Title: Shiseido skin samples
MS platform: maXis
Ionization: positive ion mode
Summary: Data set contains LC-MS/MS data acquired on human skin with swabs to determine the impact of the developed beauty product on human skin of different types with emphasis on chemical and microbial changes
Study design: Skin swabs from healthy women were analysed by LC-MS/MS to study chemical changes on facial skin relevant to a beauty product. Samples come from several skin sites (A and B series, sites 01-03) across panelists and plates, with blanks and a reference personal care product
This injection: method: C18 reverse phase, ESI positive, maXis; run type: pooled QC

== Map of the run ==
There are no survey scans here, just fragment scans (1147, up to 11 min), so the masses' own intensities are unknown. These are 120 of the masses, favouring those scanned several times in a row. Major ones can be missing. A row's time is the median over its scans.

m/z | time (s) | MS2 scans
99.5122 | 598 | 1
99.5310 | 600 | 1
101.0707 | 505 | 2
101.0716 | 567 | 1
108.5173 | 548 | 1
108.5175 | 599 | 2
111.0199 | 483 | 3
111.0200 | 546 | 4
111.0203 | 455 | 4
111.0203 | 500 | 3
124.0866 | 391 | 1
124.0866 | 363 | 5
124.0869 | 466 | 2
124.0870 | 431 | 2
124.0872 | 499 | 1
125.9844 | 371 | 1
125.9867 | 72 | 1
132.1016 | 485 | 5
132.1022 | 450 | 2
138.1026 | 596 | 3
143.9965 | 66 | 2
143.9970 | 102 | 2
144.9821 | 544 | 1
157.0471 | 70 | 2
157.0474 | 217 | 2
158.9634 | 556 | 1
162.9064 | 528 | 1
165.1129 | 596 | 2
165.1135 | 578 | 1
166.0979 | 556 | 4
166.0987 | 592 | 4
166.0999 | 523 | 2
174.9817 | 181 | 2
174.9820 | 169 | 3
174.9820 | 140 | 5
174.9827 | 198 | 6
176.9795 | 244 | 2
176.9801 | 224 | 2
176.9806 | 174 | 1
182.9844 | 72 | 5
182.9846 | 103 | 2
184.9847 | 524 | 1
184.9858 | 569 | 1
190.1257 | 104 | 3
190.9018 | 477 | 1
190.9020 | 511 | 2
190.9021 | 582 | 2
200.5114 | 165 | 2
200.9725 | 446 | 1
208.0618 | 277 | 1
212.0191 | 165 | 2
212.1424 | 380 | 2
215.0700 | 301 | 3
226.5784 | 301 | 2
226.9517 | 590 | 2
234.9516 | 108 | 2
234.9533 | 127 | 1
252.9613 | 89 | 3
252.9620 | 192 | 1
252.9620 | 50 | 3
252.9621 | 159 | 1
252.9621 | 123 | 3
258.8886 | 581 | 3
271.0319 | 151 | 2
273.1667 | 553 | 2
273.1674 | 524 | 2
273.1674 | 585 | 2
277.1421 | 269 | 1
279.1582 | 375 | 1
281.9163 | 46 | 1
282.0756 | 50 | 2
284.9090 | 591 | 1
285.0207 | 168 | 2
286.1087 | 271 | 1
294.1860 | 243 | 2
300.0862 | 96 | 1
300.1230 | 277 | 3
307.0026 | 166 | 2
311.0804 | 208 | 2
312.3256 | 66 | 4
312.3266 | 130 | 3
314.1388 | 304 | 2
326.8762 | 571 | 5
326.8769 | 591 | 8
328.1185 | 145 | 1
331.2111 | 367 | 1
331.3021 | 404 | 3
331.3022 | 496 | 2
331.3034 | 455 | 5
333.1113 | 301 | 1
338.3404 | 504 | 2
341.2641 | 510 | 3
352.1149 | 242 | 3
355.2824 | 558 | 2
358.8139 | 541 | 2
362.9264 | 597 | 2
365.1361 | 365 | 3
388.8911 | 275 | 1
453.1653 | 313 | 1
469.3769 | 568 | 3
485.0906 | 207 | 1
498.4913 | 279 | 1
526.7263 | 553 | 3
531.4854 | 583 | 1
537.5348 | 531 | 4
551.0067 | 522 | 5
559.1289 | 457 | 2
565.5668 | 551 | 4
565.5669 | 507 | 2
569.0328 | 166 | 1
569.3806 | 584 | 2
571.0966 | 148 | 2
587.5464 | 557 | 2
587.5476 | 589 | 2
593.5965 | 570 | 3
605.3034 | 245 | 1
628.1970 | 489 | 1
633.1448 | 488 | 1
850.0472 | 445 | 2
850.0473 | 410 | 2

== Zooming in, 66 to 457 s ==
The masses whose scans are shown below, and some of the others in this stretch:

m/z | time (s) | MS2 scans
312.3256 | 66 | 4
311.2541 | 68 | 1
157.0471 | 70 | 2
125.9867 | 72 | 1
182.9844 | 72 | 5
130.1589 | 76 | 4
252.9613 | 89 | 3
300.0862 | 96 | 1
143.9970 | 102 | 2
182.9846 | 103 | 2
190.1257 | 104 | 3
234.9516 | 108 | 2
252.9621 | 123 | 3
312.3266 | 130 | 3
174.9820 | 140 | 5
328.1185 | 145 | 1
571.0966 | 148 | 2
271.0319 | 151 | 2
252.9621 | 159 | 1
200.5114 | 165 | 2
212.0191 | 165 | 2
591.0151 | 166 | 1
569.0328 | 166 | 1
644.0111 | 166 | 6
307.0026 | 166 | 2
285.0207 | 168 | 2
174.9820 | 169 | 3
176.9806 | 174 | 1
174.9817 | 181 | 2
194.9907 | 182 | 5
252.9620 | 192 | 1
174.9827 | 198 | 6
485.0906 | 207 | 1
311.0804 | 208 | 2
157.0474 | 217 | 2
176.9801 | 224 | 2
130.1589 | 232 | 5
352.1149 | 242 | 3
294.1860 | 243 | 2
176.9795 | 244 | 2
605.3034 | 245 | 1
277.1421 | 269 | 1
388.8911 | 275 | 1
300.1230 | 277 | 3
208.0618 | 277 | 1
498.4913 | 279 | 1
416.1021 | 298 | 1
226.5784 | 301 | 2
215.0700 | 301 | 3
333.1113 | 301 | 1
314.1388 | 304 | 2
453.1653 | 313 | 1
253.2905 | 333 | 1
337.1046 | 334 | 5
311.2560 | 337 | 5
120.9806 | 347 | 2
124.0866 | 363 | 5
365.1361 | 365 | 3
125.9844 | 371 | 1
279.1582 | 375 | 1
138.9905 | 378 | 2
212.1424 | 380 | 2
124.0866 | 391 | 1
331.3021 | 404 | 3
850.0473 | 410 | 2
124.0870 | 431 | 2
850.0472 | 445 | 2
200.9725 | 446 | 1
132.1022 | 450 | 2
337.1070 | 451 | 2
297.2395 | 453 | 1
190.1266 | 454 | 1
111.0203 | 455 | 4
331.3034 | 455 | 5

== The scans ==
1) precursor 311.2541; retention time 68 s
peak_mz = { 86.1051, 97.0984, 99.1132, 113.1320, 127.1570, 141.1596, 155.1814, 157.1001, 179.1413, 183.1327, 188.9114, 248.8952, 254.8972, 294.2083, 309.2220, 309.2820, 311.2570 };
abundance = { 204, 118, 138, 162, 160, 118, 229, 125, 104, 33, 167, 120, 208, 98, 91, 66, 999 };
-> By mass alone: 155.1814 C11H23+, 113.1320 C8H17+.

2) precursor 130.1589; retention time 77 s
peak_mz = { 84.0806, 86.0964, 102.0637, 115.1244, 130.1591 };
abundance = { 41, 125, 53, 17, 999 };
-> Ion formula C8H20N+; adduct and structure open. Class: Organonitrogen compounds.
Peaks: 86.0964 C5H12N+ (loss of C3H8); 130.1591 C8H20N+ (precursor)

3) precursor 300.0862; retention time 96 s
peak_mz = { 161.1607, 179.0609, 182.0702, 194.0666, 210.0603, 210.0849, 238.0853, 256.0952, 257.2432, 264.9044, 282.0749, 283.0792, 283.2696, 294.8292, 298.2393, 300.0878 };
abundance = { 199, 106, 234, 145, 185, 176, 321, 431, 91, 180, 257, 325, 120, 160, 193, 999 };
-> Mass differences fit H2O to 282.0749, CO2 to 256.0952. Candidate ion formulas, none certain: C11H14N3O7+ 0.08.

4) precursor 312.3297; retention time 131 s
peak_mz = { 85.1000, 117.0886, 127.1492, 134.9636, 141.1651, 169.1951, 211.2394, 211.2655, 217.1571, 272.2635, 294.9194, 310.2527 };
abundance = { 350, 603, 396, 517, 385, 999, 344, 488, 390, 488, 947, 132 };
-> Best ion formula, uncertain: C20H42NO+. This scan alone may not settle the call.

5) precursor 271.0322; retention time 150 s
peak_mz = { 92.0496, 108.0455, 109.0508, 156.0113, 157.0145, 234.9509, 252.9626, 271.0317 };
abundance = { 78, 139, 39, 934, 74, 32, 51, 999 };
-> [M+H]+, C9H10N4O2S2, Cc1nnc(NS(=O)(=O)c2ccc(N)cc2)s1, sulfamethizole [level 2]. Belongs to Benzenoids > Benzene and substituted derivatives.
Peaks: 92.0496 C6H6N+ (piece *c1ccc(N)cc1); 108.0455 C6H6NO+ (loss of C3H5N3OS2); 156.0113 C6H6NO2S+ (piece *S(=O)(=O)c1ccc(N)cc1); 271.0317 C9H11N4O2S2+ (precursor)

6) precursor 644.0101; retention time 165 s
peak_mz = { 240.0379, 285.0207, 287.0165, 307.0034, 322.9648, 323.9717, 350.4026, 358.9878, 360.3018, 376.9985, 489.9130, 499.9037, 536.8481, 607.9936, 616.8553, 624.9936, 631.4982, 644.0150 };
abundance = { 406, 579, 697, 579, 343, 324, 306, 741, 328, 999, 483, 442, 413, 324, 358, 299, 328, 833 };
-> Mass differences fit 2 H2O to 607.9936.

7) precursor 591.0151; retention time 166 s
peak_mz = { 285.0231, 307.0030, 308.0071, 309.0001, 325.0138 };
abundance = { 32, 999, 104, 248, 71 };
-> Ion formula C20H18Cl2N8NaO4S2+; adduct and structure open. Class: Benzene and substituted derivatives.

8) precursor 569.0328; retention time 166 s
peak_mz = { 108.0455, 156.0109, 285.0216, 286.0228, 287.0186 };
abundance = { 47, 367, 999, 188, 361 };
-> Ion formula C20H19Cl2N8O4S2+; adduct and structure open. Class: Benzene and substituted derivatives.
Peaks: 108.0455 C6H6NO+

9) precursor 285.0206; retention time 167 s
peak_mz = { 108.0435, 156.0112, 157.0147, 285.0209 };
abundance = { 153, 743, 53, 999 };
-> Likely Sulfachloropyridazine, Nc1ccc(S(=O)(=O)Nc2ccc(Cl)nn2)cc1 (C10H9ClN4O2S, [M+H]+). Class: Benzene and substituted derivatives.
Structure candidates for C10H9ClN4O2S [M+H]+, most likely first: Sulfachloropyridazine, Nc1ccc(S(=O)(=O)Nc2ccc(Cl)nn2)cc1 90%; Sulfaclozine, Nc1ccc(S(=O)(=O)Nc2cncc(Cl)n2)cc1 4%; not listed 6%
Peaks: 108.0435 C6H6NO+ (loss of C4H4ClN3OS); 156.0112 C6H6NO2S+ (piece *S(=O)(=O)c1ccc(N)cc1); 285.0209 C10H10ClN4O2S+ (precursor)

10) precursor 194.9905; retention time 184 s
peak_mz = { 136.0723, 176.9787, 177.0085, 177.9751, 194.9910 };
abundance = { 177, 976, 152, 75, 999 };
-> C6H4NaO6+; most likely C6H4O6 as [M+Na]+. No structure assigned.
Structure candidates for C6H4O6 [M+Na]+, most likely first: Tetrahydroxyquinone, O=C1C(O)=C(O)C(=O)C(O)=C1O 22%; 3,5-dihydroxy-4-oxo-4H-pyran-2-carboxylic acid, O=C(O)c1occ(O)c(=O)c1O 9%; 4-hydroxyfuran-2,3-dicarboxylic acid, O=C(O)c1occ(O)c1C(=O)O 7%; 3-hydroxyfuran-2,4-dicarboxylic acid, O=C(O)c1coc(C(=O)O)c1O (in silico) 3%; not listed 59%

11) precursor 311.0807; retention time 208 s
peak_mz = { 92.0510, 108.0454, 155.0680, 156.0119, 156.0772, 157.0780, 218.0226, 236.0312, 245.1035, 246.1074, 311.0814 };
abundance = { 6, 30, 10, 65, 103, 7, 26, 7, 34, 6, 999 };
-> Level 2: Sulfadimethoxine | C12H14N4O4S | [M+H]+ | COc1cc(NS(=O)(=O)c2ccc(N)cc2)nc(OC)n1. Belongs to Benzenoids > Benzene and substituted derivatives.
Peaks: 108.0454 C6H6NO+; 156.0119 C6H6NO2S+ (piece *S(=O)(=O)c1ccc(N)cc1); 156.0772 C6H10N3O2+ (piece *Nc1cc(OC)nc(OC)n1); 218.0226 C6H8N3O4S+ (piece *S(=O)(=O)Nc1cc(OC)nc(OC)n1); 245.1035 C12H13N4O2+ (loss of H2O2S); 311.0814 C12H15N4O4S+ (precursor)

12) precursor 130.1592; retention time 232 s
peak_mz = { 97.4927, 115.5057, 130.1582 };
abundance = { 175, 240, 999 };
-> Best ion formula, uncertain: C8H20N+. This scan alone may not settle the call.

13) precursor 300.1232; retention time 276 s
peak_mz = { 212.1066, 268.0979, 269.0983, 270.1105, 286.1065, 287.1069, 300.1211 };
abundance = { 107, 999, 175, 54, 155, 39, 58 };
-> C17H18NO4+; most likely C17H17NO4 as [M+H]+. No structure assigned. Class: Coumarins and derivatives.
Structure candidates for C17H17NO4 [M+H]+, most likely first: COC(=O)c1cc2cc3c4c(c2oc1=O)CCCN4CCC3 (in silico) 20%; not listed 80%
Peaks: 212.1066 C14H14NO+ (loss of C3H4O3); 268.0979 C16H14NO3+ (loss of CH4O); 270.1105 C16H16NO3+ (loss of CH2O); 286.1065 C16H16NO4+ (loss of CH2); 300.1211 C17H18NO4+ (precursor)

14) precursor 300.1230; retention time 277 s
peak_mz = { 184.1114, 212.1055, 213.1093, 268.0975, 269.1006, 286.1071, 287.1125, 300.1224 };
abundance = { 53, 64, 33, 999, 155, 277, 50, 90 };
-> C17H18NO4+; most likely C17H17NO4 as [M+H]+. No structure assigned. Class: Coumarins and derivatives.
Structure candidates for C17H17NO4 [M+H]+, most likely first: COC(=O)c1cc2cc3c4c(c2oc1=O)CCCN4CCC3 (in silico) 20%; not listed 80%
Peaks: 184.1114 C13H14N+ (loss of C4H4O4); 212.1055 C14H14NO+ (loss of C3H4O3); 268.0975 C16H14NO3+ (loss of CH4O); 286.1071 C16H16NO4+ (loss of CH2); 300.1224 C17H18NO4+ (precursor)

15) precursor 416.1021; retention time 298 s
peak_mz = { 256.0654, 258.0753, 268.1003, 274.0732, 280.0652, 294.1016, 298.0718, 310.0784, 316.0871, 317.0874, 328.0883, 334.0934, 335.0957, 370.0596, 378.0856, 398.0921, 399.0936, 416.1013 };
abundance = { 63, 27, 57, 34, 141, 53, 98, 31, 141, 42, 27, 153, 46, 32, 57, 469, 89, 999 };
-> Formula only (level 4): C24H12F3N3O, [M+H]+.
Peaks: 256.0654 C14H8F2N3+ (loss of C10H5FO); 280.0652 C16H8F2N3+ (loss of C8H5FO); 317.0874 C20H11F2N2+ (loss of C4H2FNO); 398.0921 C24H11F3N3+ (loss of H2O); 416.1013 C24H13F3N3O+ (precursor)

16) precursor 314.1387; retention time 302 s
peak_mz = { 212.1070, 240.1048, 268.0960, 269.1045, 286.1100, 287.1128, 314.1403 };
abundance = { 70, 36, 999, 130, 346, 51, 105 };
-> [M+H]+ of C18H19NO4: Coumarin 314, CCOC(=O)c1cc2cc3c4c(c2oc1=O)CCCN4CCC3. Class: Coumarins and derivatives.
Structure candidates for C18H19NO4 [M+H]+, most likely first: Coumarin 314, CCOC(=O)c1cc2cc3c4c(c2oc1=O)CCCN4CCC3 92%; not listed 8%
Peaks: 212.1070 C14H14NO+ (loss of C4H6O3); 268.0960 C16H14NO3+ (loss of C2H6O); 286.1100 C16H16NO4+ (loss of C2H4); 314.1403 C18H20NO4+ (precursor)

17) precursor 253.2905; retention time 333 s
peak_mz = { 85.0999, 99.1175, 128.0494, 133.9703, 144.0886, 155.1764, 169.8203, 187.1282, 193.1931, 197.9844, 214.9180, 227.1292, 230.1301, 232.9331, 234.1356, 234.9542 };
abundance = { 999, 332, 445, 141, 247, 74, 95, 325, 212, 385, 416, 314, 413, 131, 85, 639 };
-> By mass alone: 99.1175 C7H15+, 85.0999 C6H13+.

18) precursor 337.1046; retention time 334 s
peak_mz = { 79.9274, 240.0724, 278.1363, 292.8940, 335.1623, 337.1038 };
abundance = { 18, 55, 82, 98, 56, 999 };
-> Best ion formula, uncertain: C18H18NaO5+. This ion alone may not settle the call.

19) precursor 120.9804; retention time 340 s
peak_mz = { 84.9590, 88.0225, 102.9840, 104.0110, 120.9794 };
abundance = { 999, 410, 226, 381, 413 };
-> Probably not a sample metabolite as such: calcium adduct ion, CaCH5O4+. This scan alone may not settle the call.

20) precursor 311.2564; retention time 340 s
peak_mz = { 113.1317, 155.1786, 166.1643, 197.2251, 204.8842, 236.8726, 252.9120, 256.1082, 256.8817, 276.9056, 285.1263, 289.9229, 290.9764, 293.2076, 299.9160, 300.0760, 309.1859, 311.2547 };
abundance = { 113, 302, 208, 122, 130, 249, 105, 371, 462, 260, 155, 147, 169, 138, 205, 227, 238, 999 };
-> By mass alone: 155.1786 C11H23+, 113.1317 C8H17+.

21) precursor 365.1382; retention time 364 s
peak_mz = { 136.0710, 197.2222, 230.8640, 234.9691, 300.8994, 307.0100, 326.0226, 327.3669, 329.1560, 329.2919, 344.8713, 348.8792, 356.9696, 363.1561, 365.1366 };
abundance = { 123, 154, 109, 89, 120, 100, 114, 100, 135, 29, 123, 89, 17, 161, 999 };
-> Best ion formula, uncertain: C20H22NaO5+. This ion alone may not settle the call.

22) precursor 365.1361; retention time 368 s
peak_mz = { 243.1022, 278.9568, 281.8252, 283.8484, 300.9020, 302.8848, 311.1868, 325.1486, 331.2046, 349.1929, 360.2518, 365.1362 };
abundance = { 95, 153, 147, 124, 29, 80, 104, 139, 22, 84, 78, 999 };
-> Best ion formula, uncertain: C20H22NaO5+. This ion alone may not settle the call.

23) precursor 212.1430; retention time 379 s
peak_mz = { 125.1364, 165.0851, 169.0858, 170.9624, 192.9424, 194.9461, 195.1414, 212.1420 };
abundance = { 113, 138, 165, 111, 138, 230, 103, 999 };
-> Best ion formula, uncertain: C15H18N+. This scan alone may not settle the call.

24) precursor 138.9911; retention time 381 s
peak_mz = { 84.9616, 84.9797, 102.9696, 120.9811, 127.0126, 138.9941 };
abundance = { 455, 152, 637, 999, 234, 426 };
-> Probably not a sample metabolite as such: calcium adduct ion, CaCH7O5+.

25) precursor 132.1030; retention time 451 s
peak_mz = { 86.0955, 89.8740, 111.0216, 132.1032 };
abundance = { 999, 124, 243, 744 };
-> C6H14NO2+; most likely C6H13NO2 as [M+H]+. No structure assigned. Class: Carboxylic acids and derivatives.
Structure candidates for C6H13NO2 [M+H]+, most likely first: Isoleucine, CCC(C)C(N)C(=O)O 27%; Leucine, CC(C)CC(N)C(=O)O 5%; not listed 68%
Peaks: 86.0955 C5H12N+ (loss of CH2O2); 132.1032 C6H14NO2+ (precursor)

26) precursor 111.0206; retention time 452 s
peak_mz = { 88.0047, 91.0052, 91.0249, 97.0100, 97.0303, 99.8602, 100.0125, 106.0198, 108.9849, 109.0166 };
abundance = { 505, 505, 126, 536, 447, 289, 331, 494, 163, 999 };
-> Best ion formula, uncertain: C2H8O3P+. Much of the strong signal is not assigned to this ion.

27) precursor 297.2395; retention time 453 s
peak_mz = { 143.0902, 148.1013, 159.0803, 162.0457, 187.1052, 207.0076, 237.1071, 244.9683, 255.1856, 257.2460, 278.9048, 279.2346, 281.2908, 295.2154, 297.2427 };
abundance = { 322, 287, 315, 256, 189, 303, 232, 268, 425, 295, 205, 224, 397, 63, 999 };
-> Best ion formula, uncertain: C16H34NaO3+. This ion alone may not settle the call. Much of the strong signal is not assigned to this ion.

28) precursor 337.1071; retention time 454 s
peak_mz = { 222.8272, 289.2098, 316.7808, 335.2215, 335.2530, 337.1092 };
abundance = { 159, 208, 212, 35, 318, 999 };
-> Best ion formula, uncertain: C20H17O5+.

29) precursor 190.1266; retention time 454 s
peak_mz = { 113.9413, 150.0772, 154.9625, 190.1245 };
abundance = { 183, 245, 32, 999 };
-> Best ion formula, uncertain: C9H20NOS+.

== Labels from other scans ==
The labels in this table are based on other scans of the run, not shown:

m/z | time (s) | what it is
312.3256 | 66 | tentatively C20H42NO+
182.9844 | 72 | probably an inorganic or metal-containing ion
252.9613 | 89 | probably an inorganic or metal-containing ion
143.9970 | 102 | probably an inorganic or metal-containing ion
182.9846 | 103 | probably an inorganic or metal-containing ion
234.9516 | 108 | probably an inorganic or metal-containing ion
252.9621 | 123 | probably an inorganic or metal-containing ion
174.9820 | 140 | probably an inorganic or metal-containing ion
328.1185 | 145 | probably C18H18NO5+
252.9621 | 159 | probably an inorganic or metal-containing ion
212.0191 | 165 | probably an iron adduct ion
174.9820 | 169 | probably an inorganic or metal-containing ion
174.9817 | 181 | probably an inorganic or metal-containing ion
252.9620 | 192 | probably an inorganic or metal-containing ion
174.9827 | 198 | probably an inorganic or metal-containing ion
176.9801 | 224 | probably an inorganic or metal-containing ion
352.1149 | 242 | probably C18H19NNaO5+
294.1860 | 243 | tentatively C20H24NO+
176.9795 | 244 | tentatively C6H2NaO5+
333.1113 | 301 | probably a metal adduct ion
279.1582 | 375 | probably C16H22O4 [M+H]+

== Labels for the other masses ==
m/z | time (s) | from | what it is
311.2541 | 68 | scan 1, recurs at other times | unknown (perhaps background, or a peak's tail)
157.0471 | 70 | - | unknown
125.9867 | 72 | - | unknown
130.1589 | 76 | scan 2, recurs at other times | C8H20N+ (perhaps background, or a peak's tail)
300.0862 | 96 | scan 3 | unknown
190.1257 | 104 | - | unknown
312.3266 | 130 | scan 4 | tentatively C20H42NO+
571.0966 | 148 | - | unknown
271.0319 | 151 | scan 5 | putatively sulfamethizole, C9H10N4O2S2 [M+H]+, often an added standard
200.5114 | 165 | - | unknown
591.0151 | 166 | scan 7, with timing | probably [2M+Na]+ of the molecule that gives 285.0207 (likely Sulfachloropyridazine), often an added standard
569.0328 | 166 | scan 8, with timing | probably [2M+H]+ of the molecule that gives 285.0207 (likely Sulfachloropyridazine), often an added standard
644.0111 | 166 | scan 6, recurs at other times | unknown (perhaps background, or a peak's tail)
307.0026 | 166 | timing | probably [M+Na]+ of the molecule that gives 285.0207 (likely Sulfachloropyridazine), often an added standard
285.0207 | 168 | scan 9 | likely Sulfachloropyridazine, C10H9ClN4O2S [M+H]+, often an added standard
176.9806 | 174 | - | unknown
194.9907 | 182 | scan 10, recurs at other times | probably C6H4O6 [M+Na]+ (perhaps background, or a peak's tail)
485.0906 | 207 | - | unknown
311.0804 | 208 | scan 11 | putatively Sulfadimethoxine, C12H14N4O4S [M+H]+, often an added standard
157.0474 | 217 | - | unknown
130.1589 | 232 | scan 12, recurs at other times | tentatively C8H20N+ (perhaps background, or a peak's tail)
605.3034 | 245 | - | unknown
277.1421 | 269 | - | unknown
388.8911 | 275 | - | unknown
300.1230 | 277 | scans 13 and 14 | probably C17H17NO4 [M+H]+
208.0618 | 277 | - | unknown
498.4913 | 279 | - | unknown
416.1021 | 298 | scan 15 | probably C24H12F3N3O [M+H]+
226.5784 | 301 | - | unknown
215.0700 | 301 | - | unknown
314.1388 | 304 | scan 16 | Coumarin 314, C18H19NO4 [M+H]+, usually a lab contaminant
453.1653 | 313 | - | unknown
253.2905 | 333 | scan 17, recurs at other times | unknown (perhaps background, or a peak's tail)
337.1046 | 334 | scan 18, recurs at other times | tentatively C18H18NaO5+ (perhaps background, or a peak's tail)
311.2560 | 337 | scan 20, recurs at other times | unknown (perhaps background, or a peak's tail)
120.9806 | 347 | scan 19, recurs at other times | probably a calcium adduct ion (perhaps background, or a peak's tail)
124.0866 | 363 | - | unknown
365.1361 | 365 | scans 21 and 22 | tentatively C20H22NaO5+
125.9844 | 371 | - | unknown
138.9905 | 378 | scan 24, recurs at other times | probably a calcium adduct ion (perhaps background, or a peak's tail)
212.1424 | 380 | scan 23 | tentatively C15H18N+
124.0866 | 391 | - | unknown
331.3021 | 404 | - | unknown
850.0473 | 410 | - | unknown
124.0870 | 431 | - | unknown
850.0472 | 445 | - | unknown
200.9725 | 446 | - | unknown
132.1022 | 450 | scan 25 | probably C6H13NO2 [M+H]+
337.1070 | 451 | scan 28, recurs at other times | tentatively C20H17O5+ (perhaps background, or a peak's tail)
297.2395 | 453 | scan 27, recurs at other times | tentatively C16H34NaO3+ (the spectrum may be mixed) (perhaps background, or a peak's tail)
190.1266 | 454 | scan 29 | tentatively C9H20NOS+
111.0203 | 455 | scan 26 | tentatively C2H8O3P+ (the spectrum may be mixed)
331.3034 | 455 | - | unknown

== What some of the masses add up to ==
- At 168 s, 4 masses probably come from one molecule, likely Sulfachloropyridazine (C10H9ClN4O2S), often an added standard: 285.0207 [M+H]+, 307.0026 [M+Na]+, 569.0328 [2M+H]+ and 591.0151 [2M+Na]+.